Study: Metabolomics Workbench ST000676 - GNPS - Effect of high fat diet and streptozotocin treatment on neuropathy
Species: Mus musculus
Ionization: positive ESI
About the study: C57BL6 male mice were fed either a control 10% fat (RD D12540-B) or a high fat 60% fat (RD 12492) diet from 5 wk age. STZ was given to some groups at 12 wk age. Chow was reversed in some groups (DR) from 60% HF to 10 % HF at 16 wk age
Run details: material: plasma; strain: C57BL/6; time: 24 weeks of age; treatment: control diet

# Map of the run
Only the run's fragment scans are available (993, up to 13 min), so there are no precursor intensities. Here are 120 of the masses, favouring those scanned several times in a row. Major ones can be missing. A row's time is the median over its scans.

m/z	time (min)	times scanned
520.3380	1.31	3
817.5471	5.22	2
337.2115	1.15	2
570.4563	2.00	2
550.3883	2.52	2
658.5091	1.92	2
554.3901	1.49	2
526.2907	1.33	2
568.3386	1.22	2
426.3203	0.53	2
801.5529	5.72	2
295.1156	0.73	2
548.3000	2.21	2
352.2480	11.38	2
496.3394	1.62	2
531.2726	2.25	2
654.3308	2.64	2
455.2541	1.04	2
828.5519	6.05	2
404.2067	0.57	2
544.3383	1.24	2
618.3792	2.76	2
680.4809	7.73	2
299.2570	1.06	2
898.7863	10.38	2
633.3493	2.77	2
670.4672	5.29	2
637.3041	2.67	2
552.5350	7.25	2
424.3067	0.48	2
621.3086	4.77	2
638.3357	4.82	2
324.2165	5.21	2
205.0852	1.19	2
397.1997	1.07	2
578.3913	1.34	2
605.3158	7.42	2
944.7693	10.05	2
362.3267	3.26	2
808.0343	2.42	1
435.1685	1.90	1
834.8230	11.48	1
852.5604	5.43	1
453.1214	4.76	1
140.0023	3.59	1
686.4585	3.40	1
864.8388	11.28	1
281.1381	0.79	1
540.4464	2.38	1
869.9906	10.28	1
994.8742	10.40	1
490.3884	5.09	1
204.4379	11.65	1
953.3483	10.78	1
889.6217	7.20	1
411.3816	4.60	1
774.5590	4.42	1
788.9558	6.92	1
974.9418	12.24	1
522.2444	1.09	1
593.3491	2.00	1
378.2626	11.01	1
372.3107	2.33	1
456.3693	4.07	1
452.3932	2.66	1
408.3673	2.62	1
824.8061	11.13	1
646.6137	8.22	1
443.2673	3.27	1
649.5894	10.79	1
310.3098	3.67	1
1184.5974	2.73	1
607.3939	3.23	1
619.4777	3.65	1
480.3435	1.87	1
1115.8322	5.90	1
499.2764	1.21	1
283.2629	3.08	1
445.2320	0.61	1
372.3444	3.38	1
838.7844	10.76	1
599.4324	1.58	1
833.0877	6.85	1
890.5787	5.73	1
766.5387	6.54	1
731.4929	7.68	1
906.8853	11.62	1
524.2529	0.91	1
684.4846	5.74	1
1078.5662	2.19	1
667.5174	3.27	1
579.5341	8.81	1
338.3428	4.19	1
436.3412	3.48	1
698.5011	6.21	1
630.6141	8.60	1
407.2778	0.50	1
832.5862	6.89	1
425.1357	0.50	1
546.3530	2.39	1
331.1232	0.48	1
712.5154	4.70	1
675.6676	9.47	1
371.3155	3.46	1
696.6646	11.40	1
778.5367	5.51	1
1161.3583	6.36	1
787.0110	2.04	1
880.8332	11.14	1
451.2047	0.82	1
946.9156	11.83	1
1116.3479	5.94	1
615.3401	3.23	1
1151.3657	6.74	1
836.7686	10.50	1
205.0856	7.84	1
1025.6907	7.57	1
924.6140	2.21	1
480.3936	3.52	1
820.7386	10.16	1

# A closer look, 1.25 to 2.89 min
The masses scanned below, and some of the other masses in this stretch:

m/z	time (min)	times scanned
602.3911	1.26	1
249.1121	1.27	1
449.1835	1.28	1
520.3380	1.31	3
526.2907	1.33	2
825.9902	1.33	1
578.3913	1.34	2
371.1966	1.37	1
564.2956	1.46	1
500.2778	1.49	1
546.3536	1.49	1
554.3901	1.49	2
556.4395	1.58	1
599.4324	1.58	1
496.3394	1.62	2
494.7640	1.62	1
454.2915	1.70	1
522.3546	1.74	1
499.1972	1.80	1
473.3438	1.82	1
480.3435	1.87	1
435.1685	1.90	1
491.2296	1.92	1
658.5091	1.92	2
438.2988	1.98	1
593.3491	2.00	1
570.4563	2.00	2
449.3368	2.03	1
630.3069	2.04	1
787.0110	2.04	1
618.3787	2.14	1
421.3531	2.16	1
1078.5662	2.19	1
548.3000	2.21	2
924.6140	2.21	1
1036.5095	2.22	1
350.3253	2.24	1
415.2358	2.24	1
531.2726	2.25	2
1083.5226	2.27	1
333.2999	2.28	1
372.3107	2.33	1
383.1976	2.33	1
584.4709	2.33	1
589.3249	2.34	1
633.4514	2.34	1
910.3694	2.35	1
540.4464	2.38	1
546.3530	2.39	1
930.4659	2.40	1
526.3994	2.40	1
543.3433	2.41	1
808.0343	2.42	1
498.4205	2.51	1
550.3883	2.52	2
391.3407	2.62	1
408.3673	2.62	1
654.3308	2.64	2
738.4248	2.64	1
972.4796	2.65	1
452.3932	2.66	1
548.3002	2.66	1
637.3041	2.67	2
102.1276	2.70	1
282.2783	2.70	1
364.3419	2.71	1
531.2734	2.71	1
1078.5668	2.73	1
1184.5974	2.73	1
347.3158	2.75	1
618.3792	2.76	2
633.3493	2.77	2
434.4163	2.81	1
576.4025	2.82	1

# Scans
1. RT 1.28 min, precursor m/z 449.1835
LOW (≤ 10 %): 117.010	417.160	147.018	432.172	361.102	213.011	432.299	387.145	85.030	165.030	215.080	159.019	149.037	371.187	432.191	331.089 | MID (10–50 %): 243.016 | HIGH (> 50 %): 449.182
Tentative formulas, best first: C22H30N2O6P+ 0.14. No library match.

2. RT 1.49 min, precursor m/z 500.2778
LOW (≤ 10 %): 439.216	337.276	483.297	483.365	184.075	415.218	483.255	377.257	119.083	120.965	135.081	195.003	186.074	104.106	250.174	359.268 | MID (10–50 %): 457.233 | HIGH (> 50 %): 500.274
Probably LPE 18:2, C23H44NO7P, as [M+Na]+. A better scan would help confirm this.
Peaks: 184.075 C12H10NO+ | 415.218 C19H37NaO6P+ (loss of C4H7NO) | 457.233 C21H39NaO7P+ (loss of C2H5N) | 500.274 C23H44NNaO7P+ (precursor)

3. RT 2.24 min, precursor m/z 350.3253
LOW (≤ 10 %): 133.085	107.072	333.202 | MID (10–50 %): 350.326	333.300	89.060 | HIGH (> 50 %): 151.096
Tentatively 2-[2-(2-tridecoxyethoxy)ethoxy]ethanol, CCCCCCCCCCCCCOCCOCCOCCO or a related isomer (C19H40O4, [M+NH4]+). Class: Organooxygen compounds.
Peaks: 151.096 C6H15O4+ | 333.300 C19H41O4+ (loss of NH3) | 350.326 C19H44NO4+ (precursor)

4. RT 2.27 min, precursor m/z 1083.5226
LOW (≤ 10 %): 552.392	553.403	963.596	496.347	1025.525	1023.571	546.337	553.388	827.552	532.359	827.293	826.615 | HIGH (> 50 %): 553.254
Tentative composition C66H76NaO12+. Another ion of the same compound would help confirm this. Some main peaks are unassigned, so the spectrum may be mixed.

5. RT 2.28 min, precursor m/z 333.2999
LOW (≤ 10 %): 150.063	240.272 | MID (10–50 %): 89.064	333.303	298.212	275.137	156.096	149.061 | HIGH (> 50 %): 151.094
Elutes with scan 3, and the two masses fit one molecule, C19H40O4, as [M+NH4]+ there and [M+H]+ here. That would make the ion C19H41O4+.

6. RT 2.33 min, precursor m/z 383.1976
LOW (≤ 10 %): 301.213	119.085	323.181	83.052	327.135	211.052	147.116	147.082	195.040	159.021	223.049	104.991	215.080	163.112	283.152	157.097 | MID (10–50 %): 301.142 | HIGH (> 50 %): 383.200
Losses from the precursor: C4H8 to 327.135. Low-mass fragments fit 147.116 C11H15+, 119.085 C9H11+. Formula: undetermined. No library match.

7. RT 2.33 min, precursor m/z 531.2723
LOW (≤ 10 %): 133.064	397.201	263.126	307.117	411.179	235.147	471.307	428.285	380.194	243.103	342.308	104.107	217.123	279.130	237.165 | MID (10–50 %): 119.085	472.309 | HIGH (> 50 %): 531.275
Tentative composition C33H39O6+. Another ion of the same compound would help confirm this.
Peaks: 119.085 C9H11+ | 133.064 C9H9O+ | 235.147 C18H19+ | 263.126 C15H19O4+ | 307.117 C16H19O6+ | 397.201 C24H29O5+ | 411.179 C24H27O6+ | 531.275 C33H39O6+ (precursor)

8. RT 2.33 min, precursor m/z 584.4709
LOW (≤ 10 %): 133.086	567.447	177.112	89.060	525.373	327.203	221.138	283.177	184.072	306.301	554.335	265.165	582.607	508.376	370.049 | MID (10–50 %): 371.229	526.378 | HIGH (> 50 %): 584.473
Tentatively CCCCCCCCCCCCCCOCCOCCOCCOCCOCCOCCOCCOCCO or a related isomer (C30H62O9, [M+NH4]+). Class: Organooxygen compounds.
Peaks: 89.060 C4H9O2+ | 133.086 C6H13O3+ | 177.112 C8H17O4+ | 371.229 C16H35O9+ | 567.447 C30H63O9+ (loss of NH3) | 584.473 C30H66NO9+ (precursor)
Possible structures for C30H62O9 [M+NH4]+ (probability): CCCCCCCCCCCCCCOCCOCCOCCOCCOCCOCCOCCOCCO, p=39% | CCCCCCCCCCCCC(C)OCCOCCOCCOCCOCCOCCOCCOCCO (in silico), p=5% | none of these, p=56%

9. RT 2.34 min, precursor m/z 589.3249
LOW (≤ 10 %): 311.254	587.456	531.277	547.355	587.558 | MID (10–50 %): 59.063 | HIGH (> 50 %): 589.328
Tentative composition C35H45N2O6+. Another ion of the same compound would help confirm this.

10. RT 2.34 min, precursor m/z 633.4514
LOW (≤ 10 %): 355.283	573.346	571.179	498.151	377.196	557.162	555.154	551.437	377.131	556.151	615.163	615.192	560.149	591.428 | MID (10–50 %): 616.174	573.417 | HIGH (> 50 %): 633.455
Tentative composition C32H66NaO10+. Another ion of the same compound would help confirm this.

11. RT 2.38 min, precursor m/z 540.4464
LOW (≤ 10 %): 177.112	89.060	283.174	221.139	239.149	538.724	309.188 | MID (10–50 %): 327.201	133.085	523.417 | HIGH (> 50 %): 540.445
Ion C28H62NO8+, likely [M+NH4]+ of C28H58O8; structure open.
Peaks: 283.174 C12H27O7+ | 327.201 C14H31O8+ | 523.417 C28H59O8+ (loss of NH3) | 540.445 C28H62NO8+ (precursor)
Possible structures for C28H58O8 [M+NH4]+ (probability): CCCCCCCCCCCCCCOCCOCCOCCOCCOCCOCCOCCO, p=26% | CCCCCCCCCCCCC(C)OCCOCCOCCOCCOCCOCCOCCO (in silico), p=6% | none of these, p=68%

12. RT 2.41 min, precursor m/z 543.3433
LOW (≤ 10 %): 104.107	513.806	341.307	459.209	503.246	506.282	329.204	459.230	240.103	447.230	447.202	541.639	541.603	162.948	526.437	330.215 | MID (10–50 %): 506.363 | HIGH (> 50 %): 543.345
Low-mass fragments fit 104.107 C5H14NO+. Commonly read as 104.107 (choline), though other structures fit. Formula: undetermined. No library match.

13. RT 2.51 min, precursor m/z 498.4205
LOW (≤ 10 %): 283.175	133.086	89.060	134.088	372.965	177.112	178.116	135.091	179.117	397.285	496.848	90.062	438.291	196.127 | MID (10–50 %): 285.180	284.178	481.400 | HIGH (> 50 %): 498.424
Low-mass fragments fit 135.091 C8H11N2+, 89.060 C4H9O2+. Commonly read as 89.060 (polyethylene glycol unit), though other structures fit. Formula: undetermined. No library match.

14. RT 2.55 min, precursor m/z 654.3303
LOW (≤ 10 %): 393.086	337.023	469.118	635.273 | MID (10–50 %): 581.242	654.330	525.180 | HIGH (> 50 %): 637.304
[M+NH4]+ of C33H50O8P2; best candidate, uncertain: CC(C)(C)c1ccc(OP2(=O)OCC3(CO2)COP(=O)(Oc2ccc(C(C)(C)C)cc2C(C)(C)C)OC3)c(C(C)(C)C)c1.
Peaks: 525.180 C25H35O8P2+ | 581.242 C29H43O8P2+ (loss of C4H11N) | 637.304 C33H51O8P2+ (loss of NH3) | 654.330 C33H54NO8P2+ (precursor)
Possible structures for C33H50O8P2 [M+NH4]+ (probability): CC(C)(C)c1ccc(OP2(=O)OCC3(CO2)COP(=O)(Oc2ccc(C(C)(C)C)cc2C(C)(C)C)OC3)c(C(C)(C)C)c1, p=63% | none of these, p=37%

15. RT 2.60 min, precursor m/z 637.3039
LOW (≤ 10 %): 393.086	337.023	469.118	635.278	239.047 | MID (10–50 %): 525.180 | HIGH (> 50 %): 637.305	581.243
Elutes with scan 14, and together they fit one molecule, C33H50O8P2, as [M+NH4]+ there and [M+H]+ here. That would make the ion C33H51O8P2+.
Peaks: 393.086 C15H23O8P2+ | 469.118 C21H27O8P2+ | 525.180 C25H35O8P2+ | 581.243 C29H43O8P2+ (loss of C4H8) | 637.305 C33H51O8P2+ (precursor)

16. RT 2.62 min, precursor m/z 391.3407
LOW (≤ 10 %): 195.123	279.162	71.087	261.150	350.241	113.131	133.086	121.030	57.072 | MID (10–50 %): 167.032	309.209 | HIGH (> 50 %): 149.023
Composition C22H47O5+; not identified further. Another ion of the same compound would help confirm this.

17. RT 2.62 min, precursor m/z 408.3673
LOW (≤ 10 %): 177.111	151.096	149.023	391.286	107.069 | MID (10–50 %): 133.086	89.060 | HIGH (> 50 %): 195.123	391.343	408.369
Tentatively 2-[2-[2-(2-tetradecoxyethoxy)ethoxy]ethoxy]ethanol, CCCCCCCCCCCCCCOCCOCCOCCOCCO or a related isomer (C22H46O5, [M+NH4]+). Class: Organooxygen compounds.
Peaks: 195.123 C8H19O5+ | 391.343 C22H47O5+ (loss of NH3) | 408.369 C22H50NO5+ (precursor)

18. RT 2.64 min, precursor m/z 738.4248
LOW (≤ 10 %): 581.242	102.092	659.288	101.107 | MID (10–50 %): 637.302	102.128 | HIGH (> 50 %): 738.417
Low-mass fragments fit 102.128 C6H16N+, 102.092 C5H12NO+, 101.107 C5H13N2+. Formula: undetermined. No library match.

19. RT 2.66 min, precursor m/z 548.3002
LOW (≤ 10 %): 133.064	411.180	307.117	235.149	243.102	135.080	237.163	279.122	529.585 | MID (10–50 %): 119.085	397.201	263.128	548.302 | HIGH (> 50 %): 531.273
Ion C33H42NO6+, likely [M+NH4]+ of C33H38O6; structure open.
Peaks: 119.085 C9H11+ | 133.064 C9H9O+ | 263.128 C15H19O4+ | 307.117 C16H19O6+ | 397.201 C24H29O5+ | 411.180 C24H27O6+ | 531.273 C33H39O6+ (loss of NH3) | 548.302 C33H42NO6+ (precursor)

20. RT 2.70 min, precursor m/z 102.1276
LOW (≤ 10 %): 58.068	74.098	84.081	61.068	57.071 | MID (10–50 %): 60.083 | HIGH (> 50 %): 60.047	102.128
Tentative composition C6H16N+.

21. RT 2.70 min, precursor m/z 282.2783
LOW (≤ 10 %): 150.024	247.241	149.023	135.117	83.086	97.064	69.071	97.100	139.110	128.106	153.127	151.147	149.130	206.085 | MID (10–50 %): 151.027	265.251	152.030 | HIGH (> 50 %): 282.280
Tentative composition C18H36NO+.

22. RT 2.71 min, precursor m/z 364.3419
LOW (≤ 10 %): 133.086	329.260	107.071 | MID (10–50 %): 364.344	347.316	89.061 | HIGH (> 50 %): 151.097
Tentatively 2-[2-(2-tetradecoxyethoxy)ethoxy]ethanol, CCCCCCCCCCCCCCOCCOCCOCCO or a related isomer (C20H42O4, [M+NH4]+). Class: Organooxygen compounds.
Peaks: 151.097 C6H15O4+ | 347.316 C20H43O4+ (loss of NH3) | 364.344 C20H46NO4+ (precursor)

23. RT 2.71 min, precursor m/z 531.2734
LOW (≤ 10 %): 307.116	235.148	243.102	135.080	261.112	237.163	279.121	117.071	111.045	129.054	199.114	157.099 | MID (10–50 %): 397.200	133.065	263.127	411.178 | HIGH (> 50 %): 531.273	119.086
Comes out with scan 19, and together they fit one molecule, C33H38O6, as [M+NH4]+ there and [M+H]+ here. So this ion is probably C33H39O6+.
Peaks: 119.086 C9H11+ | 133.065 C9H9O+ | 235.148 C18H19+ | 243.102 C15H15O3+ | 263.127 C15H19O4+ | 307.116 C16H19O6+ | 397.200 C24H29O5+ | 411.178 C24H27O6+ | 531.273 C33H39O6+ (precursor)

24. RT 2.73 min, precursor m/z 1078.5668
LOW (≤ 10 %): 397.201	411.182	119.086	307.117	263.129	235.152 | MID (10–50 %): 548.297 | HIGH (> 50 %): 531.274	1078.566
Appears at about the same time as scan 19, and together they fit one molecule, C33H38O6, as [M+NH4]+ there and [2M+NH4]+ here. That would make the ion C66H80NO12+.

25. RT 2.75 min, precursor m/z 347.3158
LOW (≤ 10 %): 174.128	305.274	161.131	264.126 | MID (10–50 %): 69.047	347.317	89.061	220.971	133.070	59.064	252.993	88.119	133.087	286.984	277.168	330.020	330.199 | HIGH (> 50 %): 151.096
Comes out with scan 22, and together they fit one molecule, C20H42O4, as [M+NH4]+ there and [M+H]+ here. The ion is then C20H43O4+.

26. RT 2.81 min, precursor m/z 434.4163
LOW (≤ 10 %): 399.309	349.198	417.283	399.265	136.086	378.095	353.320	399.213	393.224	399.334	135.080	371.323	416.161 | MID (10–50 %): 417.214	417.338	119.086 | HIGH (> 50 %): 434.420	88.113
Low-mass fragments fit 136.086 C7H10N3+, 88.113 C5H14N+. Formula: undetermined. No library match.

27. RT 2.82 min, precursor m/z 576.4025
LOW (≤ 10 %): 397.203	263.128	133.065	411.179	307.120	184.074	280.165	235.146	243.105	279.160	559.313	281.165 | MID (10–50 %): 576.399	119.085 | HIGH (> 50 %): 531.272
Tentative composition C30H59NO7P+.

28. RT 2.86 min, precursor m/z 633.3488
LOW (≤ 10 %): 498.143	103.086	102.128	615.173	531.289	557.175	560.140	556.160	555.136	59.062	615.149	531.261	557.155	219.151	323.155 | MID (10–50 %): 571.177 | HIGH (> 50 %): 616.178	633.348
Low-mass fragments fit 103.086 C4H11N2O+, 102.128 C6H16N+. Formula: undetermined. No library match.

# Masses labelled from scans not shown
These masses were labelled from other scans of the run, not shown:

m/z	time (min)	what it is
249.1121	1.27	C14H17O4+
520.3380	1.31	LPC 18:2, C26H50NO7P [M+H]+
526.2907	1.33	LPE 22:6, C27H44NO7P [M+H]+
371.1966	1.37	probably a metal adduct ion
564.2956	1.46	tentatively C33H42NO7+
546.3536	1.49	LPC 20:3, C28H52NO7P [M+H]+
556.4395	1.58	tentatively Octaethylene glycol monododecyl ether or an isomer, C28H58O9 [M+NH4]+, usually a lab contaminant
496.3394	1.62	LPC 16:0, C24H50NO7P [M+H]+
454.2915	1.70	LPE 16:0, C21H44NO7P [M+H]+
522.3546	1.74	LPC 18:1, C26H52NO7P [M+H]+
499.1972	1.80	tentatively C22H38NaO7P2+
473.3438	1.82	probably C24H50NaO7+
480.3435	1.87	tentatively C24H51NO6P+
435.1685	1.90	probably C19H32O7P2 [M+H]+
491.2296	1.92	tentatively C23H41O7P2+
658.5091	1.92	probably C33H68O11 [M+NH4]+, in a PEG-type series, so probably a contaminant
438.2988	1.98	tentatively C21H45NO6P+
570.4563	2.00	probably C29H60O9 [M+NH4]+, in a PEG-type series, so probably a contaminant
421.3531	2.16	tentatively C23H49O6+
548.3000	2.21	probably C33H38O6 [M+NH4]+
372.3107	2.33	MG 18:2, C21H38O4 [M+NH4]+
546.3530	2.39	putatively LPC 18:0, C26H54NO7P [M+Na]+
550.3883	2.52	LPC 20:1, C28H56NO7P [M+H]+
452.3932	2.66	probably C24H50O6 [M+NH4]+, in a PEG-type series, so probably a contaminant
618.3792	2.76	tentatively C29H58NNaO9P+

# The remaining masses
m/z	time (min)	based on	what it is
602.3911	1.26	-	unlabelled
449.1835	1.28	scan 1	unlabelled
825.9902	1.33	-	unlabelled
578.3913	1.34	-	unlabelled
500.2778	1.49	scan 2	likely LPE 18:2, C23H44NO7P [M+Na]+
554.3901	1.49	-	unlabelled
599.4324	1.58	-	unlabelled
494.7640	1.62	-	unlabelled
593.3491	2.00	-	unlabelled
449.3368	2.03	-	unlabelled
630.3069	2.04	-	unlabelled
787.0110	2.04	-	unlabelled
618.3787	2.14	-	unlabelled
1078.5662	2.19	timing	probably [2M+NH4]+ of the molecule that gives 548.3000 (C33H38O6)
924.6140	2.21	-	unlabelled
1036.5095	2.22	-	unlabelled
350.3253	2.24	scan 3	tentatively 2-[2-(2-tridecoxyethoxy)ethoxy]ethanol or an isomer, C19H40O4 [M+NH4]+, usually a lab contaminant
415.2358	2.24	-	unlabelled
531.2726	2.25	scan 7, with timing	probably [M+H]+ of the molecule that gives 548.3000 (C33H38O6)
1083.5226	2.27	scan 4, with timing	probably [2M+Na]+ of the molecule that gives 548.3000 (C33H38O6)
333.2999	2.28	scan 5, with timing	probably [M+H]+ of the molecule that gives 350.3253 (tentatively 2-[2-(2-tridecoxyethoxy)ethoxy]ethanol or an isomer), usually a lab contaminant
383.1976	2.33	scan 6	unlabelled
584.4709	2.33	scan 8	tentatively CCCCCCCCCCCCCCOCCOCCOCCOCCOCCOCCOCCOCCO or an isomer, C30H62O9 [M+NH4]+, usually a lab contaminant
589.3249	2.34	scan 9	tentatively C35H45N2O6+
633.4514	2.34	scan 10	tentatively C32H66NaO10+
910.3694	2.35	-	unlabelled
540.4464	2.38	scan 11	probably C28H58O8 [M+NH4]+, in a PEG-type series, so probably a contaminant
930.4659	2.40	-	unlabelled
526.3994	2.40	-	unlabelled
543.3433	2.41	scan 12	unlabelled
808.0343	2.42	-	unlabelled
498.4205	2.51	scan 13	unlabelled
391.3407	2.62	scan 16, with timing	probably [M+H]+ of the molecule that gives 408.3673 (C22H46O5), usually a lab contaminant
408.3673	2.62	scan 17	tentatively 2-[2-[2-(2-tetradecoxyethoxy)ethoxy]ethoxy]ethanol or an isomer, C22H46O5 [M+NH4]+, usually a lab contaminant
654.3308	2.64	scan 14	tentatively CC(C)(C)c1ccc(OP2(=O)OCC3(CO2)COP(=O)(Oc2ccc(C(C)(C)C)cc2C(C)(C)C)OC3)c(C(C)(C)C)c1, C33H50O8P2 [M+NH4]+, usually a lab contaminant
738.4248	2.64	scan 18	unlabelled
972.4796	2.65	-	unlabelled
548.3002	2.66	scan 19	probably C33H38O6 [M+NH4]+
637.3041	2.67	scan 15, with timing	probably [M+H]+ of the molecule that gives 654.3308 (C33H50O8P2), usually a lab contaminant
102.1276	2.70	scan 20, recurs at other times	tentatively C6H16N+ (perhaps background, or a peak's tail)
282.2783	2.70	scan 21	tentatively C18H36NO+
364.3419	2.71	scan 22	tentatively 2-[2-(2-tetradecoxyethoxy)ethoxy]ethanol or an isomer, C20H42O4 [M+NH4]+, usually a lab contaminant
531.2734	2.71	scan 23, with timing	probably [M+H]+ of the molecule that gives 548.3002 (C33H38O6)
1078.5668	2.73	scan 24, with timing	probably [2M+NH4]+ of the molecule that gives 548.3002 (C33H38O6)
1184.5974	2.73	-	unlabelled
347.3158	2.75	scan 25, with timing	probably [M+H]+ of the molecule that gives 364.3419 (tentatively 2-[2-(2-tetradecoxyethoxy)ethoxy]ethanol or an isomer), usually a lab contaminant
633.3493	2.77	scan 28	unlabelled
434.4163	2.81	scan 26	unlabelled
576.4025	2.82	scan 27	tentatively C30H59NO7P+

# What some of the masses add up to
- At 2.21 min, 4 masses probably come from one molecule, C33H38O6: 548.3000 [M+NH4]+, 531.2726 [M+H]+, 1083.5226 [2M+Na]+ and 1078.5662 [2M+NH4]+.
- At 2.24 min, 2 masses probably come from one molecule, tentatively 2-[2-(2-tridecoxyethoxy)ethoxy]ethanol or an isomer (C19H40O4), usually a lab contaminant: 350.3253 [M+NH4]+ and 333.2999 [M+H]+.
- At 2.62 min, 2 masses probably come from one molecule, tentatively 2-[2-[2-(2-tetradecoxyethoxy)ethoxy]ethoxy]ethanol or an isomer (C22H46O5), usually a lab contaminant: 408.3673 [M+NH4]+ and 391.3407 [M+H]+.
- At 2.64 min, 2 masses probably come from one molecule, tentatively CC(C)(C)c1ccc(OP2(=O)OCC3(CO2)COP(=O)(Oc2ccc(C(C)(C)C)cc2C(C)(C)C)OC3)c(C(C)(C)C)c1 (C33H50O8P2), usually a lab contaminant: 654.3308 [M+NH4]+ and 637.3041 [M+H]+.
- At 2.66 min, 3 masses probably come from one molecule, C33H38O6: 548.3002 [M+NH4]+, 531.2734 [M+H]+ and 1078.5668 [2M+NH4]+.
- At 2.71 min, 2 masses probably come from one molecule, tentatively 2-[2-(2-tetradecoxyethoxy)ethoxy]ethanol or an isomer (C20H42O4), usually a lab contaminant: 364.3419 [M+NH4]+ and 347.3158 [M+H]+.